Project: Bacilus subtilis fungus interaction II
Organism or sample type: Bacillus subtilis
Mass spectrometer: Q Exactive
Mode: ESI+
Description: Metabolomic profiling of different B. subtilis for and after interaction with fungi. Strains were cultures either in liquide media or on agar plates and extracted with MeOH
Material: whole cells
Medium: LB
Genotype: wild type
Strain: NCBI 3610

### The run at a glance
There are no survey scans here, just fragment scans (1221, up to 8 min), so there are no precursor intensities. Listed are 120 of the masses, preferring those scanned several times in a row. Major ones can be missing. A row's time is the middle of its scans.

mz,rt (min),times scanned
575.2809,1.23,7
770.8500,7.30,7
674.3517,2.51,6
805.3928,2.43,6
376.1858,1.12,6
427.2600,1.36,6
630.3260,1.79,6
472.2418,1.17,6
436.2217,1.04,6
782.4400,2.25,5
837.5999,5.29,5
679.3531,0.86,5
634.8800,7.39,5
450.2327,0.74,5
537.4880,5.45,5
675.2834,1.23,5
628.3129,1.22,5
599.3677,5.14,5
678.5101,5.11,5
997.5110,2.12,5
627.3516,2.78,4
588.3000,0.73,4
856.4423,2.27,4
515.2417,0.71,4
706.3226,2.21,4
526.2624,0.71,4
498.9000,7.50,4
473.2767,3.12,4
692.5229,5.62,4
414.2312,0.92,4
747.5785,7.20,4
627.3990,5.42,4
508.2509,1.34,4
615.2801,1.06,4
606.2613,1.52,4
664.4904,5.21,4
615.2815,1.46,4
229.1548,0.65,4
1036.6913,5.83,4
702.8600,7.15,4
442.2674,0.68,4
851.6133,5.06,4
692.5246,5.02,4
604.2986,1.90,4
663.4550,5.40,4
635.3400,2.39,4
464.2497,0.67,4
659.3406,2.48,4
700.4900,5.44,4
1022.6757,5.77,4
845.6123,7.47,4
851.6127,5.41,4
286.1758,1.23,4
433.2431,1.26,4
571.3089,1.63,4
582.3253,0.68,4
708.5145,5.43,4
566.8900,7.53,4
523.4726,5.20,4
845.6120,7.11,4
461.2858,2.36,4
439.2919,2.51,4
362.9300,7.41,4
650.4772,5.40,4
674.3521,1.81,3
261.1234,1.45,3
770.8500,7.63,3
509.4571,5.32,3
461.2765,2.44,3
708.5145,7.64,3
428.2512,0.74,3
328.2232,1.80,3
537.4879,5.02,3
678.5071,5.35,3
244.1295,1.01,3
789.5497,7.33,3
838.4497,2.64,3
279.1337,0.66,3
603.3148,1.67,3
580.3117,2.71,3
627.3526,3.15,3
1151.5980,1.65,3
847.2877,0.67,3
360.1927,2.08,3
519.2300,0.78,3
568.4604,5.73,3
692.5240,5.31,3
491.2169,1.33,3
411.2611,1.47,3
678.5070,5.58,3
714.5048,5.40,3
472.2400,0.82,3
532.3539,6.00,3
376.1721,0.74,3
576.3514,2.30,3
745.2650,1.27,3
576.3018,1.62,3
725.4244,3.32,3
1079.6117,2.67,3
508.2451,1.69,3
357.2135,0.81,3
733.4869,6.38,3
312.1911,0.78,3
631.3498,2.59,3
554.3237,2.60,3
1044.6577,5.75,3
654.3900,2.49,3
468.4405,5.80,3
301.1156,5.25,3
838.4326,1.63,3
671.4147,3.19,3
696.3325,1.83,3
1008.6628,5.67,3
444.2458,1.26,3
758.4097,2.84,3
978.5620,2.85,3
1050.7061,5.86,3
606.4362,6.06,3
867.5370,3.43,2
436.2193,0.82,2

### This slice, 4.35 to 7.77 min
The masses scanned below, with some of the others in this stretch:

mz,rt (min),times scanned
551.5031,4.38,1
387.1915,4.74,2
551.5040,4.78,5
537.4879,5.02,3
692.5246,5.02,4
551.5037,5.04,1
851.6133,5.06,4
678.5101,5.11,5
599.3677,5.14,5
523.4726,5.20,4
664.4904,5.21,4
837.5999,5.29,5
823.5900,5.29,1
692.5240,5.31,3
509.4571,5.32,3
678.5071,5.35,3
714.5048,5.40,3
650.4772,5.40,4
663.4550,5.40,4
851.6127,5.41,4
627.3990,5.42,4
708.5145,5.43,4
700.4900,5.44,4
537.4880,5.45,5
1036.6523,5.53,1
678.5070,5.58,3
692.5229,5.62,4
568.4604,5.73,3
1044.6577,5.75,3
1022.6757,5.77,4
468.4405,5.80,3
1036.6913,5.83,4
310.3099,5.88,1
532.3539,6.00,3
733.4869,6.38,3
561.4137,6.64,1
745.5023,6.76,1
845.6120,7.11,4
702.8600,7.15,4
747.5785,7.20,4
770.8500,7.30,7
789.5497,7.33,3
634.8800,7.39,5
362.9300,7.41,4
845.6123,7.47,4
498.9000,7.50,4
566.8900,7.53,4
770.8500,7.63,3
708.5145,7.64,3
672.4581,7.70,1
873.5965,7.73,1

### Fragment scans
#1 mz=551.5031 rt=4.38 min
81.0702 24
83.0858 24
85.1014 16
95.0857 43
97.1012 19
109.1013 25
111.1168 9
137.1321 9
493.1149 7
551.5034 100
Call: Ion formula probably C35H67O4+. Confidence 0.70.
Annotated peaks:
- 81.0702 = C6H9+
- 83.0858 = C6H11+
- 85.1014 = C6H13+
- 95.0857 = C7H11+
- 97.1012 = C7H13+
- 109.1013 = C8H13+
- 111.1168 = C8H15+
- 137.1321 = C10H17+
- 551.5034 = precursor

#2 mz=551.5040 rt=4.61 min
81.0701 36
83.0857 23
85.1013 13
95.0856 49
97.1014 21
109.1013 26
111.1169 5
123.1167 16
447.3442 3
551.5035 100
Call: Ion formula probably C35H67O4+. Confidence 0.70. Likely class: Glycerolipids.
Annotated peaks:
- 81.0701 = C6H9+
- 83.0857 = C6H11+
- 85.1013 = C6H13+
- 95.0856 = C7H11+
- 97.1014 = C7H13+
- 109.1013 = C8H13+
- 111.1169 = C8H15+
- 123.1167 = C9H15+
- 551.5035 = precursor

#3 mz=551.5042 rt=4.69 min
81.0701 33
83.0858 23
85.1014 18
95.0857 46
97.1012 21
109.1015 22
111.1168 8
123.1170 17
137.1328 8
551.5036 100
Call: Ion formula probably C35H67O4+. Confidence 0.70. Likely class: Glycerolipids.
Annotated peaks:
- 81.0701 = C6H9+
- 83.0858 = C6H11+
- 85.1014 = C6H13+
- 95.0857 = C7H11+
- 97.1012 = C7H13+
- 109.1015 = C8H13+
- 111.1168 = C8H15+
- 123.1170 = C9H15+
- 137.1328 = C10H17+
- 551.5036 = precursor

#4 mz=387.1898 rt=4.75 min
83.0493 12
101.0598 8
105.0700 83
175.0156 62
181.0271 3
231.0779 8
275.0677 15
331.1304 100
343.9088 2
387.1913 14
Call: Ion formula probably C21H27N2O5+. A better scan would help confirm this. Confidence 0.71.
Annotated peaks:
- 83.0493 = C5H7O+
- 101.0598 = C5H9O2+
- 105.0700 = C8H9+
- 231.0779 = C12H11N2O3+ loss of C9H16O2
- 275.0677 = C13H11N2O5+ loss of C8H16
- 331.1304 = C17H19N2O5+ loss of C4H8
- 387.1913 = precursor

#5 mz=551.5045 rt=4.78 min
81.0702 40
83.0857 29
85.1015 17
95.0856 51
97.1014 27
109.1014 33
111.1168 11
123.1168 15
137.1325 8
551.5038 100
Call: Ion formula probably C35H67O4+. Confidence 0.70.
Annotated peaks:
- 81.0702 = C6H9+
- 83.0857 = C6H11+
- 85.1015 = C6H13+
- 95.0856 = C7H11+
- 97.1014 = C7H13+
- 109.1014 = C8H13+
- 111.1168 = C8H15+
- 123.1168 = C9H15+
- 137.1325 = C10H17+
- 551.5038 = precursor

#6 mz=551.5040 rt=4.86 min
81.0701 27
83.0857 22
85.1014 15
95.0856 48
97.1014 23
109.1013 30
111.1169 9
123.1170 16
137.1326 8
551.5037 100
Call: Ion formula probably C35H67O4+. Confidence 0.70. Likely class: Glycerolipids.
Annotated peaks:
- 81.0701 = C6H9+
- 83.0857 = C6H11+
- 85.1014 = C6H13+
- 95.0856 = C7H11+
- 97.1014 = C7H13+
- 109.1013 = C8H13+
- 111.1169 = C8H15+
- 123.1170 = C9H15+
- 137.1326 = C10H17+
- 551.5037 = precursor

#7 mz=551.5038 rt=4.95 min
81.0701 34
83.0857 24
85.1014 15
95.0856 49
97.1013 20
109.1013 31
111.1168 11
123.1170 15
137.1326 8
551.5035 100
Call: Ion formula probably C35H67O4+. Confidence 0.70. Likely class: Glycerolipids.
Annotated peaks:
- 81.0701 = C6H9+
- 83.0857 = C6H11+
- 85.1014 = C6H13+
- 95.0856 = C7H11+
- 97.1013 = C7H13+
- 109.1013 = C8H13+
- 111.1168 = C8H15+
- 123.1170 = C9H15+
- 137.1326 = C10H17+
- 551.5035 = precursor

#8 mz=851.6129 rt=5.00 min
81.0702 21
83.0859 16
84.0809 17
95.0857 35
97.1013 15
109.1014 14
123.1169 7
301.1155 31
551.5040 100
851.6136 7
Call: C44H88N2O11P+; most likely C44H87N2O11P as [M+H]+. No structure assigned. Confidence 0.91. Likely class: Glycerophospholipids.
Possible structures for C44H87N2O11P [M+H]+ (probability):
- CCC(C)CCCCCCCCCCCCC(=O)OCC(COP(=O)(O)OCC(O)COC(=O)C(N)CCCCN)OC(=O)CCCCCCCCCCC(C)CC, p=0.29
- CCCCCCCCCCCCCCCC(=O)OCC(COP(=O)(O)OCC(O)COC(=O)C(N)CCCCN)OC(=O)CCCCCCCCCCCCCCC, p=0.17
- CCCCCCCCCCCCCCCCC(=O)OCC(COP(=O)(O)OCC(O)COC(=O)C(N)CCCCN)OC(=O)CCCCCCCCCCCCCC, p=0.13
- other, p=0.41
Annotated peaks:
- 81.0702 = C6H9+
- 83.0859 = C6H11+
- 84.0809 = C5H10N+
- 95.0857 = C7H11+
- 97.1013 = C7H13+
- 109.1014 = C8H13+
- 123.1169 = C9H15+
- 851.6136 = precursor

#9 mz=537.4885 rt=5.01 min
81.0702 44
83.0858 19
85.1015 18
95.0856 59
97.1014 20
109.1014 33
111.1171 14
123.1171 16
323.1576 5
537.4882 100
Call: Ranked ion formulas (unconfirmed): C34H65O4+, score 0.85; C35H61N4+, score 0.08. Top candidate: [M+H]+ of C34H64O4. Assuming C34H65O4+: peaks explained: 123.1171 C9H15+, 111.1171 C8H15+, 109.1014 C8H13+, 97.1014 C7H13+, 95.0856 C7H11+, 85.1015 C6H13+, 83.0858 C6H11+, 81.0702 C6H9+. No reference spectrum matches.

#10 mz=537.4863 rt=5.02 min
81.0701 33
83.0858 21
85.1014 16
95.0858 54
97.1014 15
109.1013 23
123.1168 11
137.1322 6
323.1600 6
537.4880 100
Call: Ranked ion formulas (unconfirmed): C34H65O4+, score 0.61. Assuming C34H65O4+: assigned product ions: 137.1322 C10H17+, 123.1168 C9H15+, 109.1013 C8H13+, 97.1014 C7H13+, 95.0858 C7H11+, 85.1014 C6H13+, 83.0858 C6H11+, 81.0701 C6H9+. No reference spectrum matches.

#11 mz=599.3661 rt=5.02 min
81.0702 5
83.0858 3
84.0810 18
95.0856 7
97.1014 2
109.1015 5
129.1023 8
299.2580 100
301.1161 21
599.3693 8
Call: By mass alone: 95.0856 C7H11+, 84.0810 C5H10N+, 81.0702 C6H9+. No confident formula. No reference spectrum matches.

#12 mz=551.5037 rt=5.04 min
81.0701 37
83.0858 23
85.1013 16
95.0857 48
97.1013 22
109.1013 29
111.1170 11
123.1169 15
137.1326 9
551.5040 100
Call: Ion formula probably C35H67O4+. Confidence 0.70. Likely class: Glycerolipids.
Annotated peaks:
- 81.0701 = C6H9+
- 83.0858 = C6H11+
- 85.1013 = C6H13+
- 95.0857 = C7H11+
- 97.1013 = C7H13+
- 109.1013 = C8H13+
- 111.1170 = C8H15+
- 123.1169 = C9H15+
- 137.1326 = C10H17+
- 551.5040 = precursor

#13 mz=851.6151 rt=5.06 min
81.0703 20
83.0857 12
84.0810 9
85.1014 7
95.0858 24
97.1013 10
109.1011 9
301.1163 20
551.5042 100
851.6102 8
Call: C44H88N2O11P+; most likely C44H87N2O11P as [M+H]+. No structure assigned. Confidence 0.91. Likely class: Glycerophospholipids.
Possible structures for C44H87N2O11P [M+H]+ (probability):
- CCC(C)CCCCCCCCCCCCC(=O)OCC(COP(=O)(O)OCC(O)COC(=O)C(N)CCCCN)OC(=O)CCCCCCCCCCC(C)CC, p=0.29
- CCCCCCCCCCCCCCCC(=O)OCC(COP(=O)(O)OCC(O)COC(=O)C(N)CCCCN)OC(=O)CCCCCCCCCCCCCCC, p=0.17
- CCCCCCCCCCCCCCCCC(=O)OCC(COP(=O)(O)OCC(O)COC(=O)C(N)CCCCN)OC(=O)CCCCCCCCCCCCCC, p=0.13
- other, p=0.41
Annotated peaks:
- 81.0703 = C6H9+
- 83.0857 = C6H11+
- 84.0810 = C5H10N+
- 85.1014 = C6H13+
- 95.0858 = C7H11+
- 97.1013 = C7H13+
- 109.1011 = C8H13+
- 301.1163 = C9H22N2O7P+
- 851.6102 = precursor

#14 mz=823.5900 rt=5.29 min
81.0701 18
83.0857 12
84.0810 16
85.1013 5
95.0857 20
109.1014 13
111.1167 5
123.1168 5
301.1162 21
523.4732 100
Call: By mass alone: 111.1167 C8H15+, 109.1014 C8H13+, 95.0857 C7H11+, 84.0810 C5H10N+, 83.0857 C6H11+, 81.0701 C6H9+. No confident formula. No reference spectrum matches.

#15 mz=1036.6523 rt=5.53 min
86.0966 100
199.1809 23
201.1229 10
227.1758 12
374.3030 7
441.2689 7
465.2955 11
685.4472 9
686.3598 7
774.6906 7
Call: C52H90N7O14+; most likely C52H89N7O14 as [M+H]+. No structure assigned. A better scan would help confirm this. Confidence 0.74.
Annotated peaks:
- 86.0966 = C5H12N+
- 199.1809 = C11H23N2O+
- 201.1229 = C9H17N2O3+
- 227.1758 = C12H23N2O2+

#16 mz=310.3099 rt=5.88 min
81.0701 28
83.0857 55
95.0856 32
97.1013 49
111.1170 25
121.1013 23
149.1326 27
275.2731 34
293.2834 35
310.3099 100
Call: C20H40NO+; most likely C20H39NO as [M+H]+. No structure assigned. Confidence 0.81.
Annotated peaks:
- 81.0701 = C6H9+
- 83.0857 = C6H11+
- 95.0856 = C7H11+
- 97.1013 = C7H13+
- 111.1170 = C8H15+ loss of C12H25NO
- 121.1013 = C9H13+
- 149.1326 = C11H17+
- 275.2731 = C20H35+ loss of H2O + NH3
- 293.2834 = C20H37O+ loss of NH3
- 310.3099 = precursor

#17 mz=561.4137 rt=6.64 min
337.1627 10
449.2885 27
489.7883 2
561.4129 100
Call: Ion formula probably C32H58NaO6+. Confidence 0.52.
Possible structures for C32H58O6 [M+Na]+ (probability):
- trioctyl pent-3-ene-1,2,5-tricarboxylate, CCCCCCCCOC(=O)CC=CC(CC(=O)OCCCCCCCC)C(=O)OCCCCCCCC, p=0.14
- other, p=0.86
Annotated peaks:
- 337.1627 = C16H26NaO6+
- 449.2885 = C24H42NaO6+ loss of C8H16
- 561.4129 = precursor

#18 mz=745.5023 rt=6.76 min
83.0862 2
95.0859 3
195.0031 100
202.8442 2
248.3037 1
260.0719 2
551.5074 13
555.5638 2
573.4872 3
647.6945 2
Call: C38H75NaO10P+; most likely C38H75O10P as [M+Na]+. No structure assigned. Confidence 0.98. Likely class: Glycerophospholipids.
Annotated peaks:
- 195.0031 = C3H9NaO6P+

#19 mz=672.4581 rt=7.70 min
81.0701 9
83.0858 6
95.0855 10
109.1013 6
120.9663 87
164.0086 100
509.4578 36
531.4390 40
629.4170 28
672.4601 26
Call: Lipid PE 29:0 (C34H68NO8P, [M+Na]+); chains and positions are not fixed. Confidence 0.99.
Annotated peaks:
- 81.0701 = C6H9+
- 83.0858 = C6H11+
- 95.0855 = C7H11+
- 109.1013 = C8H13+
- 164.0086 = C2H8NNaO4P+
- 509.4578 = C32H61O4+ loss of C2H7NNaO4P
- 531.4390 = C32H60NaO4+ loss of C2H8NO4P
- 629.4170 = C32H63NaO8P+ loss of C2H5N
- 672.4601 = precursor

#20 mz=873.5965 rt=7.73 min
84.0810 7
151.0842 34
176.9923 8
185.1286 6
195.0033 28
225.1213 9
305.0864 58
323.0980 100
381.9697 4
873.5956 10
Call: [M+Na]+ of C44H87N2O11P; a weak lead is CCCCCCCCCCCCCCCC(=O)OCC(COP(=O)(O)OCC(O)COC(=O)C(N)CCCCN)OC(=O)CCCCCCCCCCCCCCC or something close to it. Confidence 0.52.
Possible structures for C44H87N2O11P [M+Na]+ (probability):
- CCCCCCCCCCCCCCCC(=O)OCC(COP(=O)(O)OCC(O)COC(=O)C(N)CCCCN)OC(=O)CCCCCCCCCCCCCCC, p=0.30
- CCC(C)CCCCCCCCCCCCC(=O)OCC(COP(=O)(O)OCC(O)COC(=O)C(N)CCCCN)OC(=O)CCCCCCCCCCC(C)CC, p=0.18
- CCCCCCCCCCCCCCCCC(=O)OCC(COP(=O)(O)OCC(O)COC(=O)C(N)CCCCN)OC(=O)CCCCCCCCCCCCCC, p=0.09
- other, p=0.43
Annotated peaks:
- 84.0810 = C5H10N+
- 151.0842 = C6H12N2NaO+
- 176.9923 = C3H7NaO5P+
- 185.1286 = C9H17N2O2+
- 225.1213 = C9H18N2NaO3+
- 873.5956 = precursor

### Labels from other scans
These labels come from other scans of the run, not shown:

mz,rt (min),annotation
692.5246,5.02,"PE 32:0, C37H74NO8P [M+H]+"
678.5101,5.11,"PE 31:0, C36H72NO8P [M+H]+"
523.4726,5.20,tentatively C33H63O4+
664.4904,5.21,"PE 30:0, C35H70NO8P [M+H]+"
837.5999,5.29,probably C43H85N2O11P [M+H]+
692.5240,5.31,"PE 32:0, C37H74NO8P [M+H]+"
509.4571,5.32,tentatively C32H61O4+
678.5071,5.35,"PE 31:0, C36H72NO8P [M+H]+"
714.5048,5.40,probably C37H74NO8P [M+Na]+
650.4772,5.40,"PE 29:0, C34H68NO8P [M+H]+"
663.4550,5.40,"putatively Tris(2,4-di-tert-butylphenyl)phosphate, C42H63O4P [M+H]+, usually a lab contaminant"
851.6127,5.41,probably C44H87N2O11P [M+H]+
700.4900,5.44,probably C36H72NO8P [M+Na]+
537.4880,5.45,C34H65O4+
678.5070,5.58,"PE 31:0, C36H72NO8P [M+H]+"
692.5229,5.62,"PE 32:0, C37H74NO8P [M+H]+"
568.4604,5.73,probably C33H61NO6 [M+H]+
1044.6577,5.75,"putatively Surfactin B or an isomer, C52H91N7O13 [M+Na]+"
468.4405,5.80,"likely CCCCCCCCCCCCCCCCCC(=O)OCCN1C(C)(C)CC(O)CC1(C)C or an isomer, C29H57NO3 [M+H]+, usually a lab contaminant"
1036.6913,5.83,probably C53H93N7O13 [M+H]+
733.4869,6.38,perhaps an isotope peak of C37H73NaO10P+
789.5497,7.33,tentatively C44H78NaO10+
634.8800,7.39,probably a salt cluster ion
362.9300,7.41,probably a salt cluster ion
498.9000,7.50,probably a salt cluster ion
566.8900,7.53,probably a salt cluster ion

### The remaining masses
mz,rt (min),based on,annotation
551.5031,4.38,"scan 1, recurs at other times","tentatively C35H67O4+ (perhaps background, or a peak's tail)"
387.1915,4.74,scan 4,tentatively C21H27N2O5+
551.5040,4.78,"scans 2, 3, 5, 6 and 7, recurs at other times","tentatively C35H67O4+ (perhaps background, or a peak's tail)"
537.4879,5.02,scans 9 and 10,unknown
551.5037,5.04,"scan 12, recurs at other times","tentatively C35H67O4+ (perhaps background, or a peak's tail)"
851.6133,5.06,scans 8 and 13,probably C44H87N2O11P [M+H]+
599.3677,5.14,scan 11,unknown
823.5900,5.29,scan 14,unknown
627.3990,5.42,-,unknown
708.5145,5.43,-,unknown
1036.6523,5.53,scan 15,probably C52H89N7O14 [M+H]+
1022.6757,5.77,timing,probably [M+H]+ of the molecule that gives 1044.6577 (putatively Surfactin B or an isomer)
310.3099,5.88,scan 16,probably C20H39NO [M+H]+
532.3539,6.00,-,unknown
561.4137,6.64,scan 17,tentatively C32H58NaO6+
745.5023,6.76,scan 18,probably C38H75O10P [M+Na]+
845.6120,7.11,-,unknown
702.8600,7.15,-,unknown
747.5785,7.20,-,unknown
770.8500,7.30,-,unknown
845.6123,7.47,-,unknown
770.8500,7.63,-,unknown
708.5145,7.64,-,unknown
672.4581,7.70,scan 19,"PE 29:0, C34H68NO8P [M+Na]+"
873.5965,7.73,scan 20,"tentatively CCCCCCCCCCCCCCCC(=O)OCC(COP(=O)(O)OCC(O)COC(=O)C(N)CCCCN)OC(=O)CCCCCCCCCCCCCCC or an isomer, C44H87N2O11P [M+Na]+"

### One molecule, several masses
- At 5.75 min, 2 masses probably come from one molecule, putatively Surfactin B or an isomer (C52H91N7O13): 1044.6577 [M+Na]+ and 1022.6757 [M+H]+.